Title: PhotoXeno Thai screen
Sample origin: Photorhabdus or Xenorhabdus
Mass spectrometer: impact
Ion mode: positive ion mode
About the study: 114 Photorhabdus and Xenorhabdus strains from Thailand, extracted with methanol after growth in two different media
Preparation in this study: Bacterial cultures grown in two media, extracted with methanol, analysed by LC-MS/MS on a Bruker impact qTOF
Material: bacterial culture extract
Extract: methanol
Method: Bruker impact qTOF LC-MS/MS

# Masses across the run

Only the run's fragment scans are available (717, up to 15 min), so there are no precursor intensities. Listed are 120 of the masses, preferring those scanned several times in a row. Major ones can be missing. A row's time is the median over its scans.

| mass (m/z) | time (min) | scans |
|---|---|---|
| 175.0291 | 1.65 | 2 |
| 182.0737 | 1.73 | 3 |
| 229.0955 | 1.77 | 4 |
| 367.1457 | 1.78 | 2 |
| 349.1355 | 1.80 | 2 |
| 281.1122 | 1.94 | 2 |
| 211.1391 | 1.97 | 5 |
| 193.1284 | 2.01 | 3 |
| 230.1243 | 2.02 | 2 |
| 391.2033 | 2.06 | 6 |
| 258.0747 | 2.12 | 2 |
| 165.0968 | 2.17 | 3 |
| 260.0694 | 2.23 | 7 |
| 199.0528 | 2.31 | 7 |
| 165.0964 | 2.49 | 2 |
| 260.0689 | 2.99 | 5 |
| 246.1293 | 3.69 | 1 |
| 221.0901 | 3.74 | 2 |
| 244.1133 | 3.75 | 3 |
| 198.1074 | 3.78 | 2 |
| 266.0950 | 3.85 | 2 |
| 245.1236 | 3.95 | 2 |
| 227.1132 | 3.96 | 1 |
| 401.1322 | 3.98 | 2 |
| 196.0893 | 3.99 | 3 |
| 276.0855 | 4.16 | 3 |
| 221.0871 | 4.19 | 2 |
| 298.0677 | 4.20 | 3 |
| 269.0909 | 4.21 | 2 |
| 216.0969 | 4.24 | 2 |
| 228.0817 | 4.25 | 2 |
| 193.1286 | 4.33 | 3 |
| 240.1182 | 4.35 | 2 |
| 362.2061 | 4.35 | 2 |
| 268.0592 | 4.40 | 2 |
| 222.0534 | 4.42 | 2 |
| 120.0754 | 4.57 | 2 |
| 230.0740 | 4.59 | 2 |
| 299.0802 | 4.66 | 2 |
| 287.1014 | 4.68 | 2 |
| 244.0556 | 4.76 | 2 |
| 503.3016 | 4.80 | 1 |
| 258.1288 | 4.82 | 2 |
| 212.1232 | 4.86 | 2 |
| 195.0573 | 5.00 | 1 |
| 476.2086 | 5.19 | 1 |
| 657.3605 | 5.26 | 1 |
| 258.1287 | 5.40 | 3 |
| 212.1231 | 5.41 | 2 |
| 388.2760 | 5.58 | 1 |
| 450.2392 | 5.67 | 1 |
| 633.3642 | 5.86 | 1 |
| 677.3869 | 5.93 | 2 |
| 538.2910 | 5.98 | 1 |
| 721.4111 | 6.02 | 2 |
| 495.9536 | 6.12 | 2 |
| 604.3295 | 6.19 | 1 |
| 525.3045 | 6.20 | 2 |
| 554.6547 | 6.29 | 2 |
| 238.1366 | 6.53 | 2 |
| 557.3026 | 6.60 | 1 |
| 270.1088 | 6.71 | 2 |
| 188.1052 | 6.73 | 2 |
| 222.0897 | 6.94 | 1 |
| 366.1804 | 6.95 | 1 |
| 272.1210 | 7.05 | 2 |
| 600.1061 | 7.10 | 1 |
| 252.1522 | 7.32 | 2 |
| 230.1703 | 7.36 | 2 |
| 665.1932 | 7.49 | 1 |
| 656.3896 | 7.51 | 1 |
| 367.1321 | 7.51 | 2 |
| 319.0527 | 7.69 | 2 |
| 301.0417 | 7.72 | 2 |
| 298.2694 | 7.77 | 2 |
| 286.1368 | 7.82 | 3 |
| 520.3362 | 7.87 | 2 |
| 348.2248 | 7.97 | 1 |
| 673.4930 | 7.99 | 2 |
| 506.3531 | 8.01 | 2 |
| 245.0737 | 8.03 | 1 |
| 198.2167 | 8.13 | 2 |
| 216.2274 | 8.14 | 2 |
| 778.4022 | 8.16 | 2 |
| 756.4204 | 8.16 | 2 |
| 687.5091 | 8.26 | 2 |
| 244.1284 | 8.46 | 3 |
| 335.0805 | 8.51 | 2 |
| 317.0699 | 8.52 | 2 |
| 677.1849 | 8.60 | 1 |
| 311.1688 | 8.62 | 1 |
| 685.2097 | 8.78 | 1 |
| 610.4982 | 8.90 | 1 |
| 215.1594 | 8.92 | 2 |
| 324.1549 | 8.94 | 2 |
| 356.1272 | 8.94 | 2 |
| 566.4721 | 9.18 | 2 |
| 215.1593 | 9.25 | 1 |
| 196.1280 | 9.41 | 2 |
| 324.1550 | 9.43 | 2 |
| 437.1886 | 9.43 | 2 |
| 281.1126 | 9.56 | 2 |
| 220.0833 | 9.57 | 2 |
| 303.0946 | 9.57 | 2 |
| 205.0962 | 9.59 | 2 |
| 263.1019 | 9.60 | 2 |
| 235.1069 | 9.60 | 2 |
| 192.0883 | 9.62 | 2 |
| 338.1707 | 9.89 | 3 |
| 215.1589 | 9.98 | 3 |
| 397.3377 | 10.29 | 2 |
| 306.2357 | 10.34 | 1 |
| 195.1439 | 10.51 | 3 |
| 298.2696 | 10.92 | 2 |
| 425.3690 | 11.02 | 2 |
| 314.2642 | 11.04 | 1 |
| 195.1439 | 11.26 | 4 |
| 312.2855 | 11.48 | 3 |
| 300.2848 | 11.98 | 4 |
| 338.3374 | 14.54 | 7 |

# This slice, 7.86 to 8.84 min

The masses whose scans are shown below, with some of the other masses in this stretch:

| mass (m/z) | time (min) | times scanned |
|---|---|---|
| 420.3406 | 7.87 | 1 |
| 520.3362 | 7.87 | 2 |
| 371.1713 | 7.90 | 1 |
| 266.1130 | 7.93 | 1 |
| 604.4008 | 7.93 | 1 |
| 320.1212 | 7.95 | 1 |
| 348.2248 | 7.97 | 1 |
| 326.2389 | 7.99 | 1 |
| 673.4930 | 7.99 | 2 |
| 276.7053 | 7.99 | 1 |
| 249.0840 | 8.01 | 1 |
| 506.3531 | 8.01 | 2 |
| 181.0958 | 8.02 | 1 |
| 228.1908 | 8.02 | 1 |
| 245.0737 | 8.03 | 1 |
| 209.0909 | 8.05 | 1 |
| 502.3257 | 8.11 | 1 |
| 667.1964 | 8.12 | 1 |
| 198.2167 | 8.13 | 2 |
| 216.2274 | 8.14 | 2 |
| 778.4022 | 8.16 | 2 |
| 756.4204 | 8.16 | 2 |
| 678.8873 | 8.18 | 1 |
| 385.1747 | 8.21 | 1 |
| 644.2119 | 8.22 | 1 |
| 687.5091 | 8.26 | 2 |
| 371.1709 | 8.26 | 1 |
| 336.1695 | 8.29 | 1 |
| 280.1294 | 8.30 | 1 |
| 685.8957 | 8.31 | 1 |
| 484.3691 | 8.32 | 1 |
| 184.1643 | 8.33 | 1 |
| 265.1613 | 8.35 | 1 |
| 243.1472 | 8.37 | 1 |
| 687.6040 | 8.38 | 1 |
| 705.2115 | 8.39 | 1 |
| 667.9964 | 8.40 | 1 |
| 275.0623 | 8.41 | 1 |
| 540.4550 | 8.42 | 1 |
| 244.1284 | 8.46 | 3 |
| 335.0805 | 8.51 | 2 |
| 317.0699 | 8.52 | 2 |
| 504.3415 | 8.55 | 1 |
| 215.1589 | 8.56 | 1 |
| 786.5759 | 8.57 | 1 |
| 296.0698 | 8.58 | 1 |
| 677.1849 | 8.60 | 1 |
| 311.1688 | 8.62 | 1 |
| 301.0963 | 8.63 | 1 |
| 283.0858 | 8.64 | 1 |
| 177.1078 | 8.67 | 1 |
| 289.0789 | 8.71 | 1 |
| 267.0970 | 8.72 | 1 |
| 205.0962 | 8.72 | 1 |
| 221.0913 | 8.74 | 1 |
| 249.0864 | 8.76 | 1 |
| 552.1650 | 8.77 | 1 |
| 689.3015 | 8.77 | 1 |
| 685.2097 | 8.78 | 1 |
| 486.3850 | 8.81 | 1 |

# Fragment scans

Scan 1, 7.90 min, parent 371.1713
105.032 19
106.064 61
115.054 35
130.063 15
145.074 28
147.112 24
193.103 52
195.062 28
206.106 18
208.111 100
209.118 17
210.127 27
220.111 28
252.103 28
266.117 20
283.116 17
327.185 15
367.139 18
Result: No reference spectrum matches. Formula: undetermined. Losses from the precursor: CO2 to 327.185, C6H10O5 to 209.118.

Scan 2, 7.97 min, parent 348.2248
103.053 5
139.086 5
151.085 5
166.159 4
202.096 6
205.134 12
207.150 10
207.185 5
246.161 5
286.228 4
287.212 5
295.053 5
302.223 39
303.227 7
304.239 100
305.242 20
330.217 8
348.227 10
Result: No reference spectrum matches. Tentative formulas, best first: C19H30N3O3+ 0.87. The first would be C19H29N3O3 as [M+H]+. Assuming C19H30N3O3+: fragment formulas: 330.217 C19H28N3O2+, 304.239 C18H30N3O+, 302.223 C18H28N3O+, 287.212 C18H27N2O+, 286.228 C18H28N3+, 246.161 C14H20N3O+, 207.185 C13H23N2+, 207.150 C12H19N2O+, 205.134 C12H17N2O+, 202.096 C11H12N3O+, 166.159 C11H20N+, 151.085 C8H11N2O+, 139.086 C7H11N2O+, 103.053 C8H7+.

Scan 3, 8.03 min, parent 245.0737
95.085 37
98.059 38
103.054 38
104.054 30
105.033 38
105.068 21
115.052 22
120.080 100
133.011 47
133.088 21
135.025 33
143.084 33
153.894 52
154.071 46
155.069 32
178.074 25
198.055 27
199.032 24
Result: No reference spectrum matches. Formula: undetermined. Losses from the precursor: C2H6O to 199.032, C2H8NO4P to 104.054.

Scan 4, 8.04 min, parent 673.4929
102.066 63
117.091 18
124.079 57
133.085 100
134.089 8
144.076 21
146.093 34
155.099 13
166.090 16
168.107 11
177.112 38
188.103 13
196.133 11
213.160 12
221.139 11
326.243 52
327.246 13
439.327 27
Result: Tentatively CNC(C(=O)NC(C(=O)N(C)C(C(=O)N(C)C(C(=O)N(C)C(C(=O)NCCc1ccccc1)C(C)C)C(C)C)C(C)C)C(C)C)C(C)C or a related isomer (C37H64N6O5, [M+H]+). Estimated probability 0.52. Likely class: Carboxylic acids and derivatives.
Assigned peaks: 213.160 C11H21N2O2+; 196.133 C11H18NO2+; 188.103 C7H14N3O3+; 144.076 C5H10N3O2+; 117.091 C6H13O2+; 102.066 C3H8N3O+
Chance of each structure for C37H64N6O5 [M+H]+: CNC(C(=O)NC(C(=O)N(C)C(C(=O)N(C)C(C(=O)N(C)C(C(=O)NCCc1ccccc1)C(C)C)C(C)C)C(C)C)C(C)C)C(C)C 0.32; something else 0.68

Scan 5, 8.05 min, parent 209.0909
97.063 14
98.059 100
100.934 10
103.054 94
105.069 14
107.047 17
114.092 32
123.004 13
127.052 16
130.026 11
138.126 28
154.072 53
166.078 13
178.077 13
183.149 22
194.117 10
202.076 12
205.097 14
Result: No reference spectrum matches. Tentative formulas, best first: C10H13N2O3+ 0.44.

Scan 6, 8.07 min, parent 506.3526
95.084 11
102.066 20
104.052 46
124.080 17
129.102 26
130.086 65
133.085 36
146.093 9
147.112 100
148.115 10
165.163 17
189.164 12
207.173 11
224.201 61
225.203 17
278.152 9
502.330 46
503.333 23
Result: Likely formula C28H47N3O5 ([M+H]+, ion C28H48N3O5+). This scan alone may not settle the call. Estimated probability 0.70.
Assigned peaks: 278.152 C19H20NO+; 224.201 C14H26NO+; 207.173 C14H23O+; 189.164 C14H21+; 165.163 C12H21+; 147.112 C6H15N2O2+; 130.086 C6H12NO2+; 129.102 C6H13N2O+; 102.066 C3H8N3O+; 95.084 C7H11+

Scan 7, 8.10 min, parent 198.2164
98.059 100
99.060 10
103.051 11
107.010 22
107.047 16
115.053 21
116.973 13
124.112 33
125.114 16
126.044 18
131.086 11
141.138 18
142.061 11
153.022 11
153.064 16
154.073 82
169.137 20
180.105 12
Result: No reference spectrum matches. Formula: undetermined.

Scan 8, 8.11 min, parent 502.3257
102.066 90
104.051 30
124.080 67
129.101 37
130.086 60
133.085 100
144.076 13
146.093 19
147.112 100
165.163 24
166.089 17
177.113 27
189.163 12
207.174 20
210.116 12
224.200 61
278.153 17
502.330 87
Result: Likely formula C25H47N3O5S ([M+H]+, ion C25H48N3O5S+). Estimated probability 0.79. Likely class: Carboxylic acids and derivatives.
Assigned peaks: 502.330 C25H48N3O5S+ (precursor); 278.153 C11H24N3O3S+; 224.200 C14H26NO+; 210.116 C8H20NO3S+; 207.174 C14H23O+; 189.163 C14H21+; 166.089 C6H16NO2S+; 165.163 C12H21+; 147.112 C6H15N2O2+; 144.076 C5H10N3O2+; 130.086 C6H12NO2+; 129.101 C6H13N2O+; 104.051 C4H10NS+; 102.066 C3H8N3O+
Chance of each structure for C25H47N3O5S [M+H]+: CCCCC=CCCCCCC(O)CC(=O)NC(CCSC)C(=O)NC(CCCCN)C(=O)O (in silico) 0.10; something else 0.90

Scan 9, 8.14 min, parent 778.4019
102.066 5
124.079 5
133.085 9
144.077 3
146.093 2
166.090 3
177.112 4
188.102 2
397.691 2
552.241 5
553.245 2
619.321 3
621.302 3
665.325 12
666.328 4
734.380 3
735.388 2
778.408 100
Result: Tentatively CCC(C)C1NC(=O)C(C(C)C)NC(=O)C(C(C)O)NC(=O)C(Cc2c[nH]c3ccccc23)NC(=O)C(NC(C)=O)C(C)OC(=O)C(CC(C)C)NC1=O or a related isomer (C38H57N7O9, [M+Na]+). This ion alone may not settle the call. Estimated probability 0.51.
Assigned peaks: 778.408 C38H57N7NaO9+ (precursor); 102.066 C3H8N3O+

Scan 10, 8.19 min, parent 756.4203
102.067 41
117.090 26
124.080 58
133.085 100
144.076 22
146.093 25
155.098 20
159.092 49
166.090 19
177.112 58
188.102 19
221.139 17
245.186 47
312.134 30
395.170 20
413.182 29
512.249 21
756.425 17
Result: Appears at about the same time as scan 9, and together they fit one molecule, C38H57N7O9, as [M+Na]+ there and [M+H]+ here. Tentatively CCC(C)C1NC(=O)C(C(C)C)NC(=O)C(C(C)O)NC(=O)C(Cc2c[nH]c3ccccc23)NC(=O)C(NC(C)=O)C(C)OC(=O)C(CC(C)C)NC1=O or a related isomer (C38H57N7O9, [M+H]+). This scan alone may not settle the call. Estimated probability 0.51.
Assigned peaks: 756.425 C38H58N7O9+ (precursor); 188.102 C7H14N3O3+; 159.092 C10H11N2+; 144.076 C5H10N3O2+; 117.090 C6H13O2+; 102.067 C3H8N3O+
Chance of each structure for C38H57N7O9 [M+H]+: CCC(C)C1NC(=O)C(C(C)C)NC(=O)C(C(C)O)NC(=O)C(Cc2c[nH]c3ccccc23)NC(=O)C(NC(C)=O)C(C)OC(=O)C(CC(C)C)NC1=O 0.28; something else 0.72

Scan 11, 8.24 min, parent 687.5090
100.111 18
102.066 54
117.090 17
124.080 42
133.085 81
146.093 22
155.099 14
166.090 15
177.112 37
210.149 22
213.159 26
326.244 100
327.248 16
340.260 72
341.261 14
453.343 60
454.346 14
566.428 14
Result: Likely formula C38H66N6O5 ([M+H]+, ion C38H67N6O5+). Estimated probability 0.79. Likely class: Carboxylic acids and derivatives. This scan alone may not settle the call.
Assigned peaks: 213.159 C11H21N2O2+; 210.149 C12H20NO2+; 117.090 C6H13O2+; 102.066 C3H8N3O+; 100.111 C6H14N+
Chance of each structure for C38H66N6O5 [M+H]+: CC(C)C(NC(=O)C(C(C)C)N(C)C)C(=O)N(C)C(C(=O)N(C)C(C(=O)N(C)C(C(=O)NCCc1ccccc1)C(C)C)C(C)C)C(C)C (in silico) 0.09; CNC(CC(C)C)C(=O)NC(C(=O)N(C)C(C(=O)N(C)C(C(=O)N(C)C(C(=O)NCCc1ccccc1)C(C)C)C(C)C)C(C)C)C(C)C 0.07; something else 0.84

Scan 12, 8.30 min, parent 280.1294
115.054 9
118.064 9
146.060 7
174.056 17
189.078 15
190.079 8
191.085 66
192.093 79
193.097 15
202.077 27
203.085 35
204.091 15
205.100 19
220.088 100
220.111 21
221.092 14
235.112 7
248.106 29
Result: Probably not a sample metabolite as such: calcium adduct ion, CaC12H25O3Na+. Estimated probability 0.56.

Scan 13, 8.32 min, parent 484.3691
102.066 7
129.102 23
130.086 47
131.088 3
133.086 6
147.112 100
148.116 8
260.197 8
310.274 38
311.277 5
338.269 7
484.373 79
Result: Likely formula C26H49N3O5 ([M+H]+, ion C26H50N3O5+). Estimated probability 0.85.
Assigned peaks: 484.373 C26H50N3O5+ (precursor); 338.269 C20H36NO3+; 310.274 C19H36NO2+; 147.112 C6H15N2O2+; 130.086 C6H12NO2+; 129.102 C6H13N2O+; 102.066 C3H8N3O+

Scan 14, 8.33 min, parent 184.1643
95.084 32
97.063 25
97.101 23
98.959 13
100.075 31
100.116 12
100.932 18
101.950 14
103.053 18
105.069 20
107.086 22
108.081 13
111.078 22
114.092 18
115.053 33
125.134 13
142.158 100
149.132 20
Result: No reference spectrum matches. Formula: undetermined.

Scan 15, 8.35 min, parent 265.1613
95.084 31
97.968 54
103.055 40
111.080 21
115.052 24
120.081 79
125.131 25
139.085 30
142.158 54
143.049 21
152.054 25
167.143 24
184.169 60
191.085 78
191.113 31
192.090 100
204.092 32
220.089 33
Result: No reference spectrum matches. Formula: undetermined. Small ions: 142.158 C9H20N+, 125.131 C9H17+.

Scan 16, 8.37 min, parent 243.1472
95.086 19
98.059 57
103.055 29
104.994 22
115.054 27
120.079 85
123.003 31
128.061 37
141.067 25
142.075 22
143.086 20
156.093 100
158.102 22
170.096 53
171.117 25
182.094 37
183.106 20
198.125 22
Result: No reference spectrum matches. Tentative formulas, best first: C15H19N2O+ 0.69. The first would be C15H18N2O as [M+H]+. Assuming C15H19N2O+: fragments: 198.125 C14H16N+, 182.094 C13H12N+, 171.117 C13H15+, 170.096 C12H12N+, 143.086 C11H11+, 120.079 C8H10N+, 115.054 C9H7+, 103.055 C8H7+, 98.059 C5H8NO+, 95.086 C7H11+. Losses from the precursor: CH3NO to 198.125.

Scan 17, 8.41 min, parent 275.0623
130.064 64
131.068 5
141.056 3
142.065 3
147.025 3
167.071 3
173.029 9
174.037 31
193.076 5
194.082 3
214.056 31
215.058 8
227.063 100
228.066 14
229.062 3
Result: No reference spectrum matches. Tentative formulas, best first: C17H11N2S+ 0.41.

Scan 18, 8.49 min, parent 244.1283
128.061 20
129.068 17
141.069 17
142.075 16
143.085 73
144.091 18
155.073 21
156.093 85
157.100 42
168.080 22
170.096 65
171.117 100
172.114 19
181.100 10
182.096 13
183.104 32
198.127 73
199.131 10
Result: Likely formula C15H17NO2 ([M+H]+, ion C15H18NO2+). Estimated probability 0.73.
Assigned peaks: 198.127 C14H16N+ (CH2O2 lost); 182.096 C13H12N+ (C2H6O2 lost); 181.100 C14H13+ (CH5NO2 lost); 171.117 C13H15+ (C2H3NO2 lost); 170.096 C12H12N+ (C3H6O2 lost); 168.080 C12H10N+ (C3H8O2 lost); 157.100 C12H13+ (C3H5NO2 lost); 143.085 C11H11+; 141.069 C11H9+; 129.068 C10H9+

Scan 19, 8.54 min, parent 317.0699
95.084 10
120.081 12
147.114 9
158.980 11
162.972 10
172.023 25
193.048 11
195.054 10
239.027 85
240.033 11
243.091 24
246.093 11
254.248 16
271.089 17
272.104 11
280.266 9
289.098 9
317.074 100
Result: Best ion formula, uncertain: C19H13N2OS+. This ion alone may not settle the call.

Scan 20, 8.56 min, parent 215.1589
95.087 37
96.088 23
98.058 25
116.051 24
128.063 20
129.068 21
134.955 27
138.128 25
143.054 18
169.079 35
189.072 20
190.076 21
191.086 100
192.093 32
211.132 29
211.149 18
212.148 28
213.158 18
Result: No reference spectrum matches. Formula: undetermined. Small ions: 138.128 C9H16N+, 95.087 C7H11+.

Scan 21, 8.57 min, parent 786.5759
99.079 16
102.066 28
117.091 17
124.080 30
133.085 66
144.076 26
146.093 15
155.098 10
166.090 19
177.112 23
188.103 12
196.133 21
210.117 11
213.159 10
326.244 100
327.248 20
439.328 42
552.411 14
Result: Likely formula C43H75N7O6 ([M+H]+, ion C43H76N7O6+). Estimated probability 0.71. Likely class: Carboxylic acids and derivatives. This scan alone may not settle the call.
Assigned peaks: 213.159 C11H21N2O2+; 210.117 C5H16N5O4+; 196.133 C11H18NO2+; 188.103 C7H14N3O3+; 144.076 C5H10N3O2+; 117.091 C6H13O2+; 102.066 C3H8N3O+; 99.079 C6H11O+
Chance of each structure for C43H75N7O6 [M+H]+: CNC(C(=O)NC(C(=O)N(C)C(C(=O)N(C)C(C(=O)N(C)C(C(=O)N(C)C(C(=O)NCCc1ccccc1)C(C)C)C(C)C)C(C)C)C(C)C)C(C)C)C(C)C 0.23; CC(C)C(N)C(=O)N(C)C(C(=O)N(C)C(C(=O)N(C)C(C(=O)N(C)C(C(=O)N(C)C(C(=O)NCCc1ccccc1)C(C)C)C(C)C)C(C)C)C(C)C)C(C)C (in silico) 0.03; something else 0.74

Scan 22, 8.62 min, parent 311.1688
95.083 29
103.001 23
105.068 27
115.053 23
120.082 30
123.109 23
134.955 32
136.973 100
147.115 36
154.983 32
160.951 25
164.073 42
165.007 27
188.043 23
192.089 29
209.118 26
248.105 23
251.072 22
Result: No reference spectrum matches. Formula: undetermined. Small ions: 103.001 C3H3O4+.

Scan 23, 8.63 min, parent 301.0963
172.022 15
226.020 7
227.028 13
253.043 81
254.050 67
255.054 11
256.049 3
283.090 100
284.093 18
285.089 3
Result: Likely formula C16H16N2O2S ([M+H]+, ion C16H17N2O2S+). Estimated probability 0.95.
Assigned peaks: 283.090 C16H15N2OS+ (H2O lost); 253.043 C14H9N2OS+; 227.028 C12H7N2OS+ (C4H10O lost); 172.022 C10H6NS+

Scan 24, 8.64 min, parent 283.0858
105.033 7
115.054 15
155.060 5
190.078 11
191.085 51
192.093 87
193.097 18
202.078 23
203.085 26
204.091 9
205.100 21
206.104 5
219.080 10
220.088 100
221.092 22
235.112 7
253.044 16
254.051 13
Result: Probably not a sample metabolite as such: calcium adduct ion, CaC15H17NO2+. Estimated probability 0.62.

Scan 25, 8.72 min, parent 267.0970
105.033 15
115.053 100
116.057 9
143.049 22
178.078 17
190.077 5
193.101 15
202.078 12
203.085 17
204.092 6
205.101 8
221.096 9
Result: Best ion formula, uncertain: C17H15O3+. This scan alone may not settle the call. Estimated probability 0.57.
Assigned peaks: 221.096 C16H13O+ (CH2O2 lost); 205.101 C16H13+ (CH2O3 lost); 203.085 C16H11+ (CH2O2 + H2O lost); 193.101 C15H13+ (C2H2O3 lost); 143.049 C10H7O+; 115.053 C9H7+; 105.033 C7H5O+

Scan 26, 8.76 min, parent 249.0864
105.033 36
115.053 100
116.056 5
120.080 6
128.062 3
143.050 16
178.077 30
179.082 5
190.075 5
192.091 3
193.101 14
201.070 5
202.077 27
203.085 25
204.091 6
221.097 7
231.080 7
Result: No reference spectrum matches. Tentative formulas, best first: C17H13O2+ 0.23.

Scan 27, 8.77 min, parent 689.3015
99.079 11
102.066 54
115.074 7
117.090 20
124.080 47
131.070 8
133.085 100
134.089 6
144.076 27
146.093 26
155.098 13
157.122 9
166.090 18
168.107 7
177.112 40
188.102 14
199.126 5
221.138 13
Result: Tentatively xeneprotide A, CC1OC(=O)C2CCCN2C(=O)C(Cc2c[nH]c3ccccc23)NC(=O)C(Cc2c[nH]c3ccccc23)NC(=O)C1NC(=O)Cc1ccccc1 or a related isomer (C39H40N6O6, [M+H]+). This scan alone may not settle the call. Estimated probability 0.66.
Assigned peaks: 188.102 C7H14N3O3+; 157.122 C9H17O2+; 144.076 C5H10N3O2+; 131.070 C6H11O3+; 117.090 C6H13O2+; 115.074 C6H11O2+; 102.066 C3H8N3O+; 99.079 C6H11O+

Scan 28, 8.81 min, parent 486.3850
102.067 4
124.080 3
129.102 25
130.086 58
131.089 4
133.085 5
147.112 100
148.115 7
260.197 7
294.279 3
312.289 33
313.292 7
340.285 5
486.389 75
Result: Likely formula C26H51N3O5 ([M+H]+, ion C26H52N3O5+). Estimated probability 1.00. Likely class: Polypeptides.
Assigned peaks: 486.389 C26H52N3O5+ (precursor); 340.285 C20H38NO3+; 312.289 C19H38NO2+; 147.112 C6H15N2O2+; 130.086 C6H12NO2+; 129.102 C6H13N2O+
Chance of each structure for C26H51N3O5 [M+H]+: CCCCCCCCCCCC(O)CC(=O)NC(C(=O)NC(CCCCN)C(=O)O)C(C)CC (in silico) 0.09; CCCCCCCCCCCC(O)CC(=O)NC(CC(C)C)C(=O)NC(CCCCN)C(=O)O (in silico) 0.04; something else 0.87

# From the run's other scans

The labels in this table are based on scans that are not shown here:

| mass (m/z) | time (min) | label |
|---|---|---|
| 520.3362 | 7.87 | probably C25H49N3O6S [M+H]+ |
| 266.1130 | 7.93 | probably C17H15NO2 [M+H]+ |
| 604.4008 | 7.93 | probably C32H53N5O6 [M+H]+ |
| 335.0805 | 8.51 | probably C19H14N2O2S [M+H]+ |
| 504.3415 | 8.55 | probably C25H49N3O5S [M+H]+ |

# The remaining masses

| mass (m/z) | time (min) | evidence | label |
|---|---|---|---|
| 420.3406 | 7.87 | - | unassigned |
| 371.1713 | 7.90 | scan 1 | unassigned |
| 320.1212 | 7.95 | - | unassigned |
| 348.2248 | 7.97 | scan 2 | unassigned |
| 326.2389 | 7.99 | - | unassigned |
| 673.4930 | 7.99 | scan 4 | tentatively CNC(C(=O)NC(C(=O)N(C)C(C(=O)N(C)C(C(=O)N(C)C(C(=O)NCCc1ccccc1)C(C)C)C(C)C)C(C)C)C(C)C)C(C)C or an isomer, C37H64N6O5 [M+H]+ |
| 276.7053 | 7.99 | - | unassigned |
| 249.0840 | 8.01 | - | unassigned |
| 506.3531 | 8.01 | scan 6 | probably C28H47N3O5 [M+H]+ |
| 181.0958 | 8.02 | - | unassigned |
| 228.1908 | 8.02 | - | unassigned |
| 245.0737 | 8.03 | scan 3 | unassigned |
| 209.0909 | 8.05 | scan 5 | unassigned |
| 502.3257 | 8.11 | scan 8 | probably C25H47N3O5S [M+H]+ |
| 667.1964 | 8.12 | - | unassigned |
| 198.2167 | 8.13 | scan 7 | unassigned |
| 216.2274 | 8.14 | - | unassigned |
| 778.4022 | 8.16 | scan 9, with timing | probably [M+Na]+ of the molecule that gives 756.4204 (C38H57N7O9) |
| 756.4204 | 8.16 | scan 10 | tentatively CCC(C)C1NC(=O)C(C(C)C)NC(=O)C(C(C)O)NC(=O)C(Cc2c[nH]c3ccccc23)NC(=O)C(NC(C)=O)C(C)OC(=O)C(CC(C)C)NC1=O or an isomer, C38H57N7O9 [M+H]+ |
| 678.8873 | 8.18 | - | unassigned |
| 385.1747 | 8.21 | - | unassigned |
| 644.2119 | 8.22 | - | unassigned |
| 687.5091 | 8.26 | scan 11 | probably C38H66N6O5 [M+H]+ |
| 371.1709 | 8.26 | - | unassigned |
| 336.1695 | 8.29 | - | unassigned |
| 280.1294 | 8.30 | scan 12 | probably a calcium adduct ion |
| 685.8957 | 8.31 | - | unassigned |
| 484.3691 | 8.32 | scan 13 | probably C26H49N3O5 [M+H]+ |
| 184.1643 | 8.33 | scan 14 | unassigned |
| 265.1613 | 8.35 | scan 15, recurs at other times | unassigned (perhaps background, or a peak's tail) |
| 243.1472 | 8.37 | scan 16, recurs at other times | unassigned (perhaps background, or a peak's tail) |
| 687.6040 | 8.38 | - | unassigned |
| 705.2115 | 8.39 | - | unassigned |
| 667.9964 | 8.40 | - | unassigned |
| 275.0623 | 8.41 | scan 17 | unassigned |
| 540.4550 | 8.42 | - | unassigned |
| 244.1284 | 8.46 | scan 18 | probably C15H17NO2 [M+H]+ |
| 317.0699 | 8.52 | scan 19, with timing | probably [M+H-H2O]+ of the molecule that gives 335.0805 (C19H14N2O2S) |
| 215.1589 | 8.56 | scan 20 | unassigned |
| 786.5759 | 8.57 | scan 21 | probably C43H75N7O6 [M+H]+ |
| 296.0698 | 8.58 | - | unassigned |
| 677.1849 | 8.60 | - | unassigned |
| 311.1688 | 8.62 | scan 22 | unassigned |
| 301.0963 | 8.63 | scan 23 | probably C16H16N2O2S [M+H]+ |
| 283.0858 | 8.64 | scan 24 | probably a calcium adduct ion |
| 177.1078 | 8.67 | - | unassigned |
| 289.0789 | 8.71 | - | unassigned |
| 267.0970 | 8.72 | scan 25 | tentatively C17H15O3+ |
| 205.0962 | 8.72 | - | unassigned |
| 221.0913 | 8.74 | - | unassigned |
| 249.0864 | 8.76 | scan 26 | unassigned |
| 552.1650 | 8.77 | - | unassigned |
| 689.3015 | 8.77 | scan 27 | tentatively xeneprotide A or an isomer, C39H40N6O6 [M+H]+ |
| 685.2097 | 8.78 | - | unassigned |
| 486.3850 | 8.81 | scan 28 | probably C26H51N3O5 [M+H]+ |

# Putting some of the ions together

- At 8.16 min, 2 masses probably come from one molecule, tentatively CCC(C)C1NC(=O)C(C(C)C)NC(=O)C(C(C)O)NC(=O)C(Cc2c[nH]c3ccccc23)NC(=O)C(NC(C)=O)C(C)OC(=O)C(CC(C)C)NC1=O or an isomer (C38H57N7O9): 756.4204 [M+H]+ and 778.4022 [M+Na]+.
- At 8.51 min, 2 masses probably come from one molecule, C19H14N2O2S: 335.0805 [M+H]+ and 317.0699 [M+H-H2O]+.